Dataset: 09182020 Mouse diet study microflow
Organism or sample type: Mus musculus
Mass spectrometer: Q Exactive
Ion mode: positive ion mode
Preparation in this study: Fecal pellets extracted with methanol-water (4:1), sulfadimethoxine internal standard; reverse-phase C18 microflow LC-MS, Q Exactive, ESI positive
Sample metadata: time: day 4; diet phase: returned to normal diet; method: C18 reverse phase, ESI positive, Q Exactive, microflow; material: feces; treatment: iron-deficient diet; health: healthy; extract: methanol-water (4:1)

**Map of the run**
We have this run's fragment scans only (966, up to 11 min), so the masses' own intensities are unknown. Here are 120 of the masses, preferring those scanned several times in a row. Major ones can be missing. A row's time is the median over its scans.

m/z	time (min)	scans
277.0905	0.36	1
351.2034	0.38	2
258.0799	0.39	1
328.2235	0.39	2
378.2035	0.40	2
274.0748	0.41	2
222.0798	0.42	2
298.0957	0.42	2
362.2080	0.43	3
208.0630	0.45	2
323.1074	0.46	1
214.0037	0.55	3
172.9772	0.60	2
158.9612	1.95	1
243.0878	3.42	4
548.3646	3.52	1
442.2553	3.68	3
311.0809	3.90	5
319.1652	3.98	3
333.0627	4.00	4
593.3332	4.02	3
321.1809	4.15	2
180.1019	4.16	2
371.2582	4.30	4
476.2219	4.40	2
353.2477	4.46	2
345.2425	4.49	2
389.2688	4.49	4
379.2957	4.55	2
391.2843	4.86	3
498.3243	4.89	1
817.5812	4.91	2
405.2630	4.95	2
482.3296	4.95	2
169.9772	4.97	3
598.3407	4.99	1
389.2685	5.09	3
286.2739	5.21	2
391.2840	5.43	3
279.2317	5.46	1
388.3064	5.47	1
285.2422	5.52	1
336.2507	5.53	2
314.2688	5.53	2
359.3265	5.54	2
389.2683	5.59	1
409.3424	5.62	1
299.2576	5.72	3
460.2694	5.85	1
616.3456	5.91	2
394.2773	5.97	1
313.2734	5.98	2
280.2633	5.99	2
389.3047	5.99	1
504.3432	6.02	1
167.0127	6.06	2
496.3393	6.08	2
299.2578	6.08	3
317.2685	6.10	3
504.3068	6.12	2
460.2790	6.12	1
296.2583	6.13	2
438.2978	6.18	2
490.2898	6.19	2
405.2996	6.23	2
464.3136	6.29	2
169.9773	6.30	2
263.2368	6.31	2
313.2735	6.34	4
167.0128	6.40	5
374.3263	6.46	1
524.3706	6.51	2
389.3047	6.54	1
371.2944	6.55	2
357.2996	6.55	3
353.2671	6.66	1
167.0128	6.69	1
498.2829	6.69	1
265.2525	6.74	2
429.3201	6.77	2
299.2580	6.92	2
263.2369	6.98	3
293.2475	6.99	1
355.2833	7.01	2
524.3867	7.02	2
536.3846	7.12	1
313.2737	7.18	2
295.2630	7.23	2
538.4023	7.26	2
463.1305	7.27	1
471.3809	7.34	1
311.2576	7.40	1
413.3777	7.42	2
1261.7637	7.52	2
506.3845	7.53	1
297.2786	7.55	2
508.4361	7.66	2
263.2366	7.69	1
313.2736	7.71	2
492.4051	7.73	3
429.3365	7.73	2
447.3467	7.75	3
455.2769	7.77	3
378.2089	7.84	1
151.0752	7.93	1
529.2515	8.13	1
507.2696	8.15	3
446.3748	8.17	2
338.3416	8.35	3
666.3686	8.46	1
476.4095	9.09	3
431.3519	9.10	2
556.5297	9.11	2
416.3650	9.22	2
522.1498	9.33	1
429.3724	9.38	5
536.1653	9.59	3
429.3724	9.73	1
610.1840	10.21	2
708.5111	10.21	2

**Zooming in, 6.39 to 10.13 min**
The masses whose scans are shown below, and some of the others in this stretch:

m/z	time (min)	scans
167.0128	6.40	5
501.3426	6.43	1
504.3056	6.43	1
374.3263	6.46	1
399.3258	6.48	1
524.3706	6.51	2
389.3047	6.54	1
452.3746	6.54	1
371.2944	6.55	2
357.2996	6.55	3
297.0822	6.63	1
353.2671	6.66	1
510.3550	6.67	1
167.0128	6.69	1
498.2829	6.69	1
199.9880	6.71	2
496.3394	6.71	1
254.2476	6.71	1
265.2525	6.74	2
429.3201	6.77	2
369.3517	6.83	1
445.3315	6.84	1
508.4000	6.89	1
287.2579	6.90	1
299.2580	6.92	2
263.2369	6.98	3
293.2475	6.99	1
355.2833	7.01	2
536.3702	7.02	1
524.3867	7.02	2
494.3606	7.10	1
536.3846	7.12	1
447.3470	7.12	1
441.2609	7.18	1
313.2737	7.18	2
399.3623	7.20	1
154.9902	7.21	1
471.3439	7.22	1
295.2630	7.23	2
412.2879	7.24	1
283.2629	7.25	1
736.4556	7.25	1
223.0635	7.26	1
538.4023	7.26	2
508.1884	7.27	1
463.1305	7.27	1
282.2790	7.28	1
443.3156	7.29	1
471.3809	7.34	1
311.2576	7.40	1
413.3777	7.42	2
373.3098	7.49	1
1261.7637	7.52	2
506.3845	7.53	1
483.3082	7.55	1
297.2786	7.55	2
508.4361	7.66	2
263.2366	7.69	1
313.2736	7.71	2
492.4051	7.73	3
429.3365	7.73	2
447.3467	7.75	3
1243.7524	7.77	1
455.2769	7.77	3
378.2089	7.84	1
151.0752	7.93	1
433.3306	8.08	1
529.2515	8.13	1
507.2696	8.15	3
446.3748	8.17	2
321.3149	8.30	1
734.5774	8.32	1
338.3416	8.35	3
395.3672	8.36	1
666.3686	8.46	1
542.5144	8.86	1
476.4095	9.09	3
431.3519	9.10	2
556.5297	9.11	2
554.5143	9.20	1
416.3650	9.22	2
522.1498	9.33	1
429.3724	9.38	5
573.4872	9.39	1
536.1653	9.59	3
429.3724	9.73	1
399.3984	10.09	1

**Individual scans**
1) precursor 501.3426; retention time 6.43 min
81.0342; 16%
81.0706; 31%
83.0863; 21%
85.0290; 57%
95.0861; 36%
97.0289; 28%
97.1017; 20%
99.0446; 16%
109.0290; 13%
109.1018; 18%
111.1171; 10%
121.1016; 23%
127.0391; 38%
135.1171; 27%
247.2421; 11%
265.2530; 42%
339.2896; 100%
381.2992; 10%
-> Precursor loses C6H10O5 to 339.2896. Tentative formulas, best first: C27H49O8+, score 0.65. The first would be C27H48O8 as [M+H]+. Under C27H49O8+: fragment formulas: 339.2896 C21H39O3+, 265.2530 C18H33O+, 247.2421 C18H31+, 135.1171 C10H15+, 127.0391 C6H7O3+, 121.1016 C9H13+, 111.1171 C8H15+, 109.1018 C8H13+, 109.0290 C6H5O2+, 99.0446 C5H7O2+, 97.1017 C7H13+, 97.0289 C5H5O2+, 95.0861 C7H11+, 85.0290 C4H5O2+, 83.0863 C6H11+, 81.0706 C6H9+, 81.0342 C5H5O+.

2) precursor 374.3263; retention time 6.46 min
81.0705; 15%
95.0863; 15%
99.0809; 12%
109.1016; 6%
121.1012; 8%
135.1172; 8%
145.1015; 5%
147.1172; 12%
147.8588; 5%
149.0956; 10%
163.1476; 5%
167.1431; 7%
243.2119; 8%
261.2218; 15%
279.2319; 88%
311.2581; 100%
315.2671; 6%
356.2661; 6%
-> Ion C21H44NO4+, likely [M+NH4]+ of C21H40O4; structure open. Estimated probability 0.76.
Fragment ions: 311.2581 = C19H35O3+; 279.2319 = C18H31O2+; 261.2218 = C18H29O+; 243.2119 = C18H27+; 167.1431 = C11H19O+; 163.1476 = C12H19+; 149.0956 = C10H13O+; 147.1172 = C11H15+; 145.1015 = C11H13+; 135.1172 = C10H15+; 121.1012 = C9H13+; 109.1016 = C8H13+; 99.0809 = C6H11O+; 95.0863 = C7H11+; 81.0705 = C6H9+

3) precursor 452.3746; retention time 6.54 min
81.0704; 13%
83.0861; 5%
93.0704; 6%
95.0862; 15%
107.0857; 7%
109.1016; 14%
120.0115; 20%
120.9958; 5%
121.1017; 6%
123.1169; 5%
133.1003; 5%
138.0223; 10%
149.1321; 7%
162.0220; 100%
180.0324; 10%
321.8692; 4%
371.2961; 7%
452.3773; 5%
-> Small ions: 123.1169 C9H15+, 121.1017 C9H13+, 109.1016 C8H13+, 107.0857 C8H11+, 95.0862 C7H11+, 93.0704 C7H9+, 81.0704 C6H9+.

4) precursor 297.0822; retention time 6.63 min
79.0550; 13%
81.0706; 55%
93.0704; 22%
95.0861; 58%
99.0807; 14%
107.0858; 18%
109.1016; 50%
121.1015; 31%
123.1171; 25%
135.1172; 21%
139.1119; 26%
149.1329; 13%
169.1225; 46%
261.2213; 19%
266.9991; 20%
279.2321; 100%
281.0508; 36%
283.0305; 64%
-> Small ions: 95.0861 C7H11+, 93.0704 C7H9+, 81.0706 C6H9+.

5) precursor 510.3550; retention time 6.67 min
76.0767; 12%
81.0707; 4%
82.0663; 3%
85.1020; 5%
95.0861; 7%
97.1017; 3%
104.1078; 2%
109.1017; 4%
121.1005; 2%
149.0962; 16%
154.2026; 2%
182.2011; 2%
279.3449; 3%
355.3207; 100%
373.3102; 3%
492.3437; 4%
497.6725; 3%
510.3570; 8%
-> Tentative composition C25H53NO7P+. Estimated probability 0.51.
Fragment ions: 510.3570 = precursor; 355.3207 = C22H43O3+; 149.0962 = C10H13O+; 95.0861 = C7H11+; 85.1020 = C6H13+; 76.0767 = C3H10NO+
Ranked candidates for C25H52NO7P [M+H]+: 13% CCCCCCCCCCCCCCCCCCC(=O)OCC(O)COP(=O)(O)OCCNC (in silico); 87% none of these

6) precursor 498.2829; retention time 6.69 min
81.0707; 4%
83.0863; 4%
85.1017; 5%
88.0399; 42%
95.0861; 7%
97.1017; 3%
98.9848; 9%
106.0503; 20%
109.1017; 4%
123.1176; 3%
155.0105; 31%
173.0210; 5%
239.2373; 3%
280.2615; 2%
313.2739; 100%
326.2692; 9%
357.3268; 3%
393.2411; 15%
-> Tentatively the lipid LPS 16:0 (C22H44NO9P, [M+H]+). Estimated probability 0.55.
Fragment ions: 393.2411 = C19H38O6P+; 326.2692 = C19H36NO3+; 313.2739 = C19H37O3+; 173.0210 = C3H10O6P+; 155.0105 = C3H8O5P+; 109.1017 = C8H13+; 106.0503 = C3H8NO3+; 98.9848 = H4O4P+; 95.0861 = C7H11+; 88.0399 = C3H6NO2+; 85.1017 = C6H13+; 81.0707 = C6H9+

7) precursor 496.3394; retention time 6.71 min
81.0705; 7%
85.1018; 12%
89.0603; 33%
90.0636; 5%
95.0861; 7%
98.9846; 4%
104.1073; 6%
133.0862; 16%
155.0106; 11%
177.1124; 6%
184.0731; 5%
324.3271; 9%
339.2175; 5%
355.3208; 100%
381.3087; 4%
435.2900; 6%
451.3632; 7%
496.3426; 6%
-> Ion formula C24H51NO7P+; adduct and structure open. Estimated probability 1.00. Class: Glycerophospholipids.
Fragment ions: 496.3426 = precursor; 355.3208 = C22H43O3+; 324.3271 = C21H42NO+; 184.0731 = C5H15NO4P+; 155.0106 = C3H8O5P+; 104.1073 = C5H14NO+; 98.9846 = H4O4P+; 95.0861 = C7H11+; 85.1018 = C6H13+; 81.0705 = C6H9+

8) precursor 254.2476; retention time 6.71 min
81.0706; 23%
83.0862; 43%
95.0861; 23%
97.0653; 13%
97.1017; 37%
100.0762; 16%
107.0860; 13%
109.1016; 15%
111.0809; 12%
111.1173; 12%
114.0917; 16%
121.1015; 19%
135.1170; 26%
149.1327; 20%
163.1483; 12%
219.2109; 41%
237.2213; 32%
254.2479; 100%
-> Ion C16H32NO+, likely [M+H]+ of C16H31NO; structure open. Estimated probability 0.74. Class: Fatty Acyls.
Fragment ions: 254.2479 = precursor; 237.2213 = C16H29O+; 219.2109 = C16H27+; 135.1170 = C10H15+; 121.1015 = C9H13+; 114.0917 = C6H12NO+; 111.1173 = C8H15+; 111.0809 = C7H11O+; 109.1016 = C8H13+; 107.0860 = C8H11+; 100.0762 = C5H10NO+; 97.1017 = C7H13+; 97.0653 = C6H9O+; 95.0861 = C7H11+; 83.0862 = C6H11+; 81.0706 = C6H9+

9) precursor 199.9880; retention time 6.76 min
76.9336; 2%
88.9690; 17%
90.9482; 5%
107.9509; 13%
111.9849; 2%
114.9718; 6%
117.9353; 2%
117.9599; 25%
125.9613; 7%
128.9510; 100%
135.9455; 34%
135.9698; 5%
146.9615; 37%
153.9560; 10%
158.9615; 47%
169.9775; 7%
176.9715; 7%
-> Reads as inorganic or metal-containing ion. Estimated probability 0.80.

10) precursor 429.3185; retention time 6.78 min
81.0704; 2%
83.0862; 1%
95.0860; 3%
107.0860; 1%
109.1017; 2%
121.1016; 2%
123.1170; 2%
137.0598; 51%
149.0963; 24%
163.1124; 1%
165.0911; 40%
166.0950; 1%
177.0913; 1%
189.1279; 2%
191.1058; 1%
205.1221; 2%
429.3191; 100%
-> Small ions: 149.0963 C10H13O+, 95.0860 C7H11+.

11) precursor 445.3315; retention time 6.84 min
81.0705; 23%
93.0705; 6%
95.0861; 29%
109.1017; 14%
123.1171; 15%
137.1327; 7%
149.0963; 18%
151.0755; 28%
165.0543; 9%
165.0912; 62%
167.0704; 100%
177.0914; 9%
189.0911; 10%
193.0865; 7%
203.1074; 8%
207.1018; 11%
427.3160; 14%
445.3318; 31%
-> Tentative composition C28H45O4+. Estimated probability 0.78.
Fragment ions: 445.3318 = precursor; 207.1018 = C12H15O3+; 203.1074 = C13H15O2+; 193.0865 = C11H13O3+; 189.0911 = C12H13O2+; 177.0914 = C11H13O2+; 167.0704 = C9H11O3+; 165.0912 = C10H13O2+; 165.0543 = C9H9O3+; 151.0755 = C9H11O2+; 149.0963 = C10H13O+; 137.1327 = C10H17+; 123.1171 = C9H15+; 109.1017 = C8H13+; 95.0861 = C7H11+; 93.0705 = C7H9+; 81.0705 = C6H9+

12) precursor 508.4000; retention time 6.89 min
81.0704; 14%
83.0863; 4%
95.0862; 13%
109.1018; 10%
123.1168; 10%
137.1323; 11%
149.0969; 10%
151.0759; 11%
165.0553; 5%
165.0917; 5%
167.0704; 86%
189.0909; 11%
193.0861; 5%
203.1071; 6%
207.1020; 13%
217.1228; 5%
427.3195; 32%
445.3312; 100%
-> Small ions: 165.0917 C10H13O2+, 151.0759 C9H11O2+, 149.0969 C10H13O+, 137.1323 C10H17+, 123.1168 C9H15+, 109.1018 C8H13+, 95.0862 C7H11+, 81.0704 C6H9+.

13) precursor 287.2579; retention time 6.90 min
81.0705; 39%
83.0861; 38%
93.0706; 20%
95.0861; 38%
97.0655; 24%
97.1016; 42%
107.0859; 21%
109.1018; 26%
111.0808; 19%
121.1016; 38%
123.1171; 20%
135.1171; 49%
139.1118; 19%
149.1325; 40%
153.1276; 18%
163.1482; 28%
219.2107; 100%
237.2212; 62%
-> Ion C17H35O3+, likely [M+H]+ of C17H34O3; structure open. Estimated probability 0.99. Class: Fatty Acyls.
Fragment ions: 237.2212 = C16H29O+; 219.2107 = C16H27+; 153.1276 = C10H17O+; 149.1325 = C11H17+; 139.1118 = C9H15O+; 135.1171 = C10H15+; 123.1171 = C9H15+; 121.1016 = C9H13+; 111.0808 = C7H11O+; 109.1018 = C8H13+; 107.0859 = C8H11+; 97.1016 = C7H13+; 97.0655 = C6H9O+; 95.0861 = C7H11+; 93.0706 = C7H9+; 83.0861 = C6H11+; 81.0705 = C6H9+

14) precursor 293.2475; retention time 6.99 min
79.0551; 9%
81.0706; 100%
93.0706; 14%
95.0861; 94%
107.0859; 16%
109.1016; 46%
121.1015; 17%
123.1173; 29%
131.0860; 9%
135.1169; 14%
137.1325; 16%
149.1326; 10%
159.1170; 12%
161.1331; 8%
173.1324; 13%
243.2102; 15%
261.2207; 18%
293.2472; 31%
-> Tentatively the lipid FA 18:3 methyl ester (C19H32O2, [M+H]+). Estimated probability 0.54.
Fragment ions: 293.2472 = precursor; 161.1331 = C12H17+; 159.1170 = C12H15+; 149.1326 = C11H17+; 137.1325 = C10H17+; 135.1169 = C10H15+; 131.0860 = C10H11+; 123.1173 = C9H15+; 121.1015 = C9H13+; 109.1016 = C8H13+; 107.0859 = C8H11+; 95.0861 = C7H11+; 93.0706 = C7H9+; 81.0706 = C6H9+; 79.0551 = C6H7+

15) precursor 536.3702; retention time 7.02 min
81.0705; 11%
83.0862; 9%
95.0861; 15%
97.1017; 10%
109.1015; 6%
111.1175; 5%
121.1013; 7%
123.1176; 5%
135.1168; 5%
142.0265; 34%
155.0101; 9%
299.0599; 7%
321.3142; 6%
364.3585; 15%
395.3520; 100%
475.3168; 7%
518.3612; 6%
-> lysophosphatidylethanolamine; LPE 22:1; C27H54NO7P; [M+H]+.
Fragment ions: 518.3612 = C27H53NO6P+; 395.3520 = C25H47O3+; 364.3585 = C24H46NO+; 155.0101 = C3H8O5P+; 142.0265 = C2H9NO4P+; 135.1168 = C10H15+; 123.1176 = C9H15+; 121.1013 = C9H13+; 111.1175 = C8H15+; 109.1015 = C8H13+; 97.1017 = C7H13+; 95.0861 = C7H11+; 83.0862 = C6H11+; 81.0705 = C6H9+

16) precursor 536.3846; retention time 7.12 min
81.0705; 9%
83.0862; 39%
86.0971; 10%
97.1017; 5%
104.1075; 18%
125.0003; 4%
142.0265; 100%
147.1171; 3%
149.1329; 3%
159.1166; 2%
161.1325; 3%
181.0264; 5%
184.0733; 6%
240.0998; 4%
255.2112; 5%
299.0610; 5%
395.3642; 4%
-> Ion C31H55NO4P+, likely [M+H]+ of C31H54NO4P; structure open. Estimated probability 0.93.
Fragment ions: 255.2112 = C19H27+; 184.0733 = C5H15NO4P+; 142.0265 = C2H9NO4P+; 125.0003 = C2H6O4P+; 104.1075 = C5H14NO+; 97.1017 = C7H13+; 86.0971 = C5H12N+; 83.0862 = C6H11+; 81.0705 = C6H9+
Ranked candidates for C31H54NO4P [M+H]+: 22% CCC(C=CC(C)C1CCC2C3CC=C4CC(OP(=O)(O)OCCN)CCC4(C)C3CCC12C)C(C)C (in silico); 78% none of these

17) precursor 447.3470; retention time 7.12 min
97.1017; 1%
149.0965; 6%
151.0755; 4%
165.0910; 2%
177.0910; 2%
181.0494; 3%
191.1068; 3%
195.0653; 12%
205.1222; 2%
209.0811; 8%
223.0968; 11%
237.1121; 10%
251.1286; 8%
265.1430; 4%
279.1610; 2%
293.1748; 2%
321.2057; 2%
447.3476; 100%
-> Tentative composition C28H47O4+. Estimated probability 0.75.
Fragment ions: 447.3476 = precursor; 321.2057 = C19H29O4+; 293.1748 = C17H25O4+; 251.1286 = C14H19O4+; 237.1121 = C13H17O4+; 223.0968 = C12H15O4+; 209.0811 = C11H13O4+; 205.1222 = C13H17O2+; 195.0653 = C10H11O4+; 191.1068 = C12H15O2+; 181.0494 = C9H9O4+; 177.0910 = C11H13O2+; 165.0910 = C10H13O2+; 151.0755 = C9H11O2+; 149.0965 = C10H13O+; 97.1017 = C7H13+

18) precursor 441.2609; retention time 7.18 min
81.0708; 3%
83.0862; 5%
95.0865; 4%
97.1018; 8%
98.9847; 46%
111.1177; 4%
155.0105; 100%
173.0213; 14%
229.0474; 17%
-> Tentatively the lipid LPG O-14:1 (C20H41O8P, [M+H]+). Estimated probability 0.63.
Fragment ions: 229.0474 = C6H14O7P+; 173.0213 = C3H10O6P+; 155.0105 = C3H8O5P+; 98.9847 = H4O4P+; 97.1018 = C7H13+; 83.0862 = C6H11+

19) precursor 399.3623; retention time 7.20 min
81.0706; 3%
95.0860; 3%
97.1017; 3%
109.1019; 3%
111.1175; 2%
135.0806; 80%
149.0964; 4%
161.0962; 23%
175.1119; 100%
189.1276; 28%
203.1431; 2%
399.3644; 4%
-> Ion formula C28H47O+; adduct and structure open. Estimated probability 0.96.
Fragment ions: 399.3644 = precursor; 189.1276 = C13H17O+; 175.1119 = C12H15O+; 161.0962 = C11H13O+; 135.0806 = C9H11O+

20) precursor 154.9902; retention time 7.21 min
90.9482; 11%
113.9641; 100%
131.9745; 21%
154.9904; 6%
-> Probably not a sample metabolite as such: iron adduct ion, FeC4H7N2O+. Estimated probability 0.86.

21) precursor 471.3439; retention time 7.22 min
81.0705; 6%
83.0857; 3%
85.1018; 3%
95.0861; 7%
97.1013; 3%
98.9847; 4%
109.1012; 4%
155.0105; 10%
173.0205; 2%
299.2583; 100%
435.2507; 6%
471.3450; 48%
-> Small ions: 95.0861 C7H11+, 81.0705 C6H9+. Tentative formulas, best first: C28H48NaO4+, score 0.21.

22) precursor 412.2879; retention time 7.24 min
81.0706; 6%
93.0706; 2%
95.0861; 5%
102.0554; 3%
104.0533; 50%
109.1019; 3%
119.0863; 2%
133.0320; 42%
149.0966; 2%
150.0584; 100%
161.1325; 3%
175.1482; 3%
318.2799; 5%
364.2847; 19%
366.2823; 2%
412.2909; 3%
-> Tentatively the lipid FA 18:2 amide of methionine (C23H41NO3S, [M+H]+). Estimated probability 0.59.
Fragment ions: 412.2909 = precursor; 364.2847 = C22H38NO3+; 318.2799 = C21H36NO+; 150.0584 = C5H12NO2S+; 133.0320 = C5H9O2S+; 104.0533 = C4H10NS+; 95.0861 = C7H11+; 81.0706 = C6H9+

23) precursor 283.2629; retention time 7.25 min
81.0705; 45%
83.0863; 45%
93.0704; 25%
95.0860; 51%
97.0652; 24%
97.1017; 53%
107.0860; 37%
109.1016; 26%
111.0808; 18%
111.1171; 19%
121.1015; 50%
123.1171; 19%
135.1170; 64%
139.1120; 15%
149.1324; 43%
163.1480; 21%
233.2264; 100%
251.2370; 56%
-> Ion formula C18H35O2+; adduct and structure open. Estimated probability 1.00. Class: Fatty Acyls.
Fragment ions: 251.2370 = C17H31O+; 233.2264 = C17H29+; 149.1324 = C11H17+; 139.1120 = C9H15O+; 135.1170 = C10H15+; 123.1171 = C9H15+; 121.1015 = C9H13+; 111.1171 = C8H15+; 111.0808 = C7H11O+; 109.1016 = C8H13+; 107.0860 = C8H11+; 97.1017 = C7H13+; 97.0652 = C6H9O+; 95.0860 = C7H11+; 93.0704 = C7H9+; 83.0863 = C6H11+; 81.0705 = C6H9+

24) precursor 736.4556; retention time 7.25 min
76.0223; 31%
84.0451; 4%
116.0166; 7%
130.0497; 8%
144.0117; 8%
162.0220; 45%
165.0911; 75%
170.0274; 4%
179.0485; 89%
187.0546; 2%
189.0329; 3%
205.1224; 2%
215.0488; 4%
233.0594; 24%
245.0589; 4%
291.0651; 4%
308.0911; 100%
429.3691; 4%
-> Ion C39H66N3O8S+, likely [M+H]+ of C39H65N3O8S; structure open. Estimated probability 0.96.
Fragment ions: 308.0911 = C10H18N3O6S+; 165.0911 = C10H13O2+; 162.0220 = C5H8NO3S+; 144.0117 = C5H6NO2S+; 130.0497 = C5H8NO3+; 116.0166 = C4H6NOS+; 84.0451 = C4H6NO+; 76.0223 = C2H6NS+

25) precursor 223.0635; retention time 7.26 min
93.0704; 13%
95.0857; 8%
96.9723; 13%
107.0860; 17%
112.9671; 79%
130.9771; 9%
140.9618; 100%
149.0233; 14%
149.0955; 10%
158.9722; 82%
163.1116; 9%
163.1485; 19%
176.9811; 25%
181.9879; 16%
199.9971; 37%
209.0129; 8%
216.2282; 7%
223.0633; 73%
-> Small ions: 107.0860 C8H11+, 95.0857 C7H11+, 93.0704 C7H9+.

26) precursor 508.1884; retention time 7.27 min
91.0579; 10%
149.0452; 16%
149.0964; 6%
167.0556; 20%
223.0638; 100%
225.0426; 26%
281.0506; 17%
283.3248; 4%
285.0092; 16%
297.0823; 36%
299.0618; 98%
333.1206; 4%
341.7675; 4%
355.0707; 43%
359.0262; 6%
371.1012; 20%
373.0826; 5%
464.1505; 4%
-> Small ions: 149.0964 C10H13O+, 149.0452 C5H9O5+.

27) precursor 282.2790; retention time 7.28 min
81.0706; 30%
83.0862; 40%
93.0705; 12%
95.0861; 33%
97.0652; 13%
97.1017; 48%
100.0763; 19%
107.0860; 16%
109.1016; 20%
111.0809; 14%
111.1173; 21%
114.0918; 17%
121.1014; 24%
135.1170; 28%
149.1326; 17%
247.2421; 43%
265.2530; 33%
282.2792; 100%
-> Ion formula C18H36NO+; adduct and structure open. Estimated probability 1.00. Class: Fatty Acyls. May be an in-source fragment.
Fragment ions: 282.2792 = precursor; 265.2530 = C18H33O+; 247.2421 = C18H31+; 149.1326 = C11H17+; 135.1170 = C10H15+; 121.1014 = C9H13+; 114.0918 = C6H12NO+; 111.1173 = C8H15+; 111.0809 = C7H11O+; 109.1016 = C8H13+; 107.0860 = C8H11+; 100.0763 = C5H10NO+; 97.1017 = C7H13+; 97.0652 = C6H9O+; 95.0861 = C7H11+; 93.0705 = C7H9+; 83.0862 = C6H11+; 81.0706 = C6H9+

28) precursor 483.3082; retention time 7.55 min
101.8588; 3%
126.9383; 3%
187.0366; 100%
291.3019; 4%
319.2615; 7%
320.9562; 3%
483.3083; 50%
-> Ion formula C28H44NaO5+; adduct and structure open. This ion alone may not settle the call. Estimated probability 0.92.
Fragment ions: 483.3083 = precursor; 319.2615 = C19H36NaO2+; 187.0366 = C9H8NaO3+

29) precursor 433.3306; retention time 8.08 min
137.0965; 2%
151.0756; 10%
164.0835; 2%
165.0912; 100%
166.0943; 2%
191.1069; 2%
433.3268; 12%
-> Ion C27H45O4+, likely [M+H]+ of C27H44O4; structure open. Estimated probability 0.79.
Fragment ions: 165.0912 = C10H13O2+; 151.0756 = C9H11O2+
Ranked candidates for C27H44O4 [M+H]+: 44% Cc1c(C)c2c(c(C)c1O)CCC(C)(CCCC(C)CCCC(C)CCCC(=O)O)O2; 5% Cc1c(C)c2c(c(C)c1OCCC(=O)O)CCC(C)(CCCC(C)CCCC(C)C)O2; 4% CC(=O)Oc1c(C)c(C)c2c(c1C)CCC(C)(CCCCCCCCCCCCO)O2; 4% Cc1cc(O)cc2c1OC(C)(CCCC(C)CCCC(C)CCCC(C)C(=O)O)CC2; 43% none of these

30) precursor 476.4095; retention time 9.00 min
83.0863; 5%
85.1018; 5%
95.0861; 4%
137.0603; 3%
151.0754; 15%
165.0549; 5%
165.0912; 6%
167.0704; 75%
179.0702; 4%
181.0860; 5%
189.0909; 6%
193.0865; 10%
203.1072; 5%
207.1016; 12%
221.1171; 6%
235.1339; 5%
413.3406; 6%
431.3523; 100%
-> Formula C30H53NO3 ([M+H]+), rings plus double bonds: 5. No structure assigned.
Fragment ions: 431.3523 = C28H47O3+; 235.1339 = C14H19O3+; 221.1171 = C13H17O3+; 207.1016 = C12H15O3+; 203.1072 = C13H15O2+; 193.0865 = C11H13O3+; 189.0909 = C12H13O2+; 181.0860 = C10H13O3+; 167.0704 = C9H11O3+; 165.0912 = C10H13O2+; 165.0549 = C9H9O3+; 151.0754 = C9H11O2+; 85.1018 = C6H13+; 83.0863 = C6H11+

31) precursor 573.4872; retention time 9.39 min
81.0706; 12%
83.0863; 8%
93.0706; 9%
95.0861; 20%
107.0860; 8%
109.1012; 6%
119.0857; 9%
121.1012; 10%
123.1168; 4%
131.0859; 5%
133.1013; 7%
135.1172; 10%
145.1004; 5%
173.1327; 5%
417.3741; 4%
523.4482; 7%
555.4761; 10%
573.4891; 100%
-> Tentative composition C37H65O4+. Estimated probability 0.85.
Fragment ions: 573.4891 = precursor; 417.3741 = C28H49O2+; 173.1327 = C13H17+; 135.1172 = C10H15+; 133.1013 = C10H13+; 131.0859 = C10H11+; 123.1168 = C9H15+; 121.1012 = C9H13+; 119.0857 = C9H11+; 109.1012 = C8H13+; 107.0860 = C8H11+; 95.0861 = C7H11+; 93.0706 = C7H9+; 83.0863 = C6H11+; 81.0706 = C6H9+

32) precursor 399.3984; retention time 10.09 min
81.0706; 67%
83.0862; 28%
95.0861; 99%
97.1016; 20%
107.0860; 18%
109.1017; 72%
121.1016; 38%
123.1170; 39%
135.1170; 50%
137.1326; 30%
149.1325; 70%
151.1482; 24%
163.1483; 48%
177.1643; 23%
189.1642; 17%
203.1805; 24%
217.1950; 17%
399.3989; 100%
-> Ion formula C29H51+; adduct and structure open. Estimated probability 0.92. Class: Steroids and steroid derivatives.
Fragment ions: 399.3989 = precursor; 217.1950 = C16H25+; 203.1805 = C15H23+; 189.1642 = C14H21+; 177.1643 = C13H21+; 163.1483 = C12H19+; 151.1482 = C11H19+; 149.1325 = C11H17+; 137.1326 = C10H17+; 135.1170 = C10H15+; 123.1170 = C9H15+; 121.1016 = C9H13+; 109.1017 = C8H13+; 107.0860 = C8H11+; 97.1016 = C7H13+; 95.0861 = C7H11+; 83.0862 = C6H11+; 81.0706 = C6H9+

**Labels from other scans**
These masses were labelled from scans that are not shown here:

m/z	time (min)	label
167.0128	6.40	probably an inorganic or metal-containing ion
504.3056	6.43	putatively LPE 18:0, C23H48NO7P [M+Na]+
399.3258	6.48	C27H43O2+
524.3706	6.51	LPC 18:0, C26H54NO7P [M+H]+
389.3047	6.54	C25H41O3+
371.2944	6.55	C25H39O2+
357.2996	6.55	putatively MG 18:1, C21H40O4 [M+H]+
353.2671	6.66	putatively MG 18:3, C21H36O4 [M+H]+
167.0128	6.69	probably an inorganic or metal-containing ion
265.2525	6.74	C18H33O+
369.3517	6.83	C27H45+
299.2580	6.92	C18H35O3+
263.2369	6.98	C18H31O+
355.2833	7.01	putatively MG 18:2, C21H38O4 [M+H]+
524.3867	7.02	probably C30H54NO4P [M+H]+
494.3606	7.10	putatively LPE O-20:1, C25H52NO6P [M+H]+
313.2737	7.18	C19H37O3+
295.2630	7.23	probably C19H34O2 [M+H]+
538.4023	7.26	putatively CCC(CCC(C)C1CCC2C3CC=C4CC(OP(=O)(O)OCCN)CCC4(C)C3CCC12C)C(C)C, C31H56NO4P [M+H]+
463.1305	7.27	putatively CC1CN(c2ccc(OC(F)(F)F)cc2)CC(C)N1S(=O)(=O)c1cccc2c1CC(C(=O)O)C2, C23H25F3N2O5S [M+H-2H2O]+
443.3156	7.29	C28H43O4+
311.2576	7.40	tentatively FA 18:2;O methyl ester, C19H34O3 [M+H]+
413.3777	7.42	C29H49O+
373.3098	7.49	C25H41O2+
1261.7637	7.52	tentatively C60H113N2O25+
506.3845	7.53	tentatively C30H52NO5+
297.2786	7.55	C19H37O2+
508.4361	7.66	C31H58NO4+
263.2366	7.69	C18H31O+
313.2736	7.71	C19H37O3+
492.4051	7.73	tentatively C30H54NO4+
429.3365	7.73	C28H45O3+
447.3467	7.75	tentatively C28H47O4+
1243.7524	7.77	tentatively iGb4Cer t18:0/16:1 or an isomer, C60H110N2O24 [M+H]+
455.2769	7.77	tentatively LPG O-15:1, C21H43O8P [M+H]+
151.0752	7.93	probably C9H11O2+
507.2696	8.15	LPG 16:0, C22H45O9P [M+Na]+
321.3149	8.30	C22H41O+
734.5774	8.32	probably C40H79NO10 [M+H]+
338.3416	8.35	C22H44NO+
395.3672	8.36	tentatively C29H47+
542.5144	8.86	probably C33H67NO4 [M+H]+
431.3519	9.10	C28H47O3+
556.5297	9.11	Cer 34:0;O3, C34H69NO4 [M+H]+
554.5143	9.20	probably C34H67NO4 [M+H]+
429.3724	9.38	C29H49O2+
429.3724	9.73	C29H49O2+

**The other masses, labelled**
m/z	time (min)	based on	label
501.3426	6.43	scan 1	unknown
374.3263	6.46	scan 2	probably C21H40O4 [M+NH4]+
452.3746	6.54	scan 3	unknown
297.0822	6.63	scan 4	unknown
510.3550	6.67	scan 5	tentatively C25H53NO7P+
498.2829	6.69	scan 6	tentatively LPS 16:0, C22H44NO9P [M+H]+
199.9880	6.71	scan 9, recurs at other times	probably an inorganic or metal-containing ion (perhaps background, or a peak's tail)
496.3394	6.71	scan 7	C24H51NO7P+
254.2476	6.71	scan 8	probably C16H31NO [M+H]+
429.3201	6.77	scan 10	unknown
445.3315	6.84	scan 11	tentatively C28H45O4+
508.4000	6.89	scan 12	unknown
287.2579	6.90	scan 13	probably C17H34O3 [M+H]+
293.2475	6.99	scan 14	tentatively FA 18:3 methyl ester, C19H32O2 [M+H]+
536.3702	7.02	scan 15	LPE 22:1, C27H54NO7P [M+H]+
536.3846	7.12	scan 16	probably C31H54NO4P [M+H]+
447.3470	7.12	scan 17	tentatively C28H47O4+
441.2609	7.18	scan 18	tentatively LPG O-14:1, C20H41O8P [M+H]+
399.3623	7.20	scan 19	C28H47O+
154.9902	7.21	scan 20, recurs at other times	probably an iron adduct ion (perhaps background, or a peak's tail)
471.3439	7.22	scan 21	unknown
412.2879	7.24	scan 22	tentatively FA 18:2 amide of methionine, C23H41NO3S [M+H]+
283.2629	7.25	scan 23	C18H35O2+
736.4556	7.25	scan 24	probably C39H65N3O8S [M+H]+
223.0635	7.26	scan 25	unknown
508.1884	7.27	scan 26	unknown
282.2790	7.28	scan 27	C18H36NO+
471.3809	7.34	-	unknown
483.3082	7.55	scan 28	probably C28H44NaO5+
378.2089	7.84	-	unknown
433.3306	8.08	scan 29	probably C27H44O4 [M+H]+
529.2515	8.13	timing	probably [M+2Na-H]+ of the molecule that gives 507.2696 (LPG 16:0)
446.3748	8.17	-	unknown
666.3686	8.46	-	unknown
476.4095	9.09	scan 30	probably C30H53NO3 [M+H]+
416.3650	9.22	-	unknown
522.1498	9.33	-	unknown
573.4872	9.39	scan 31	tentatively C37H65O4+
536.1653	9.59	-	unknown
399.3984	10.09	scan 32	C29H51+

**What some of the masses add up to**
- At 8.15 min, 2 masses probably come from one molecule, LPG 16:0 (C22H45O9P): 507.2696 [M+Na]+ and 529.2515 [M+2Na-H]+.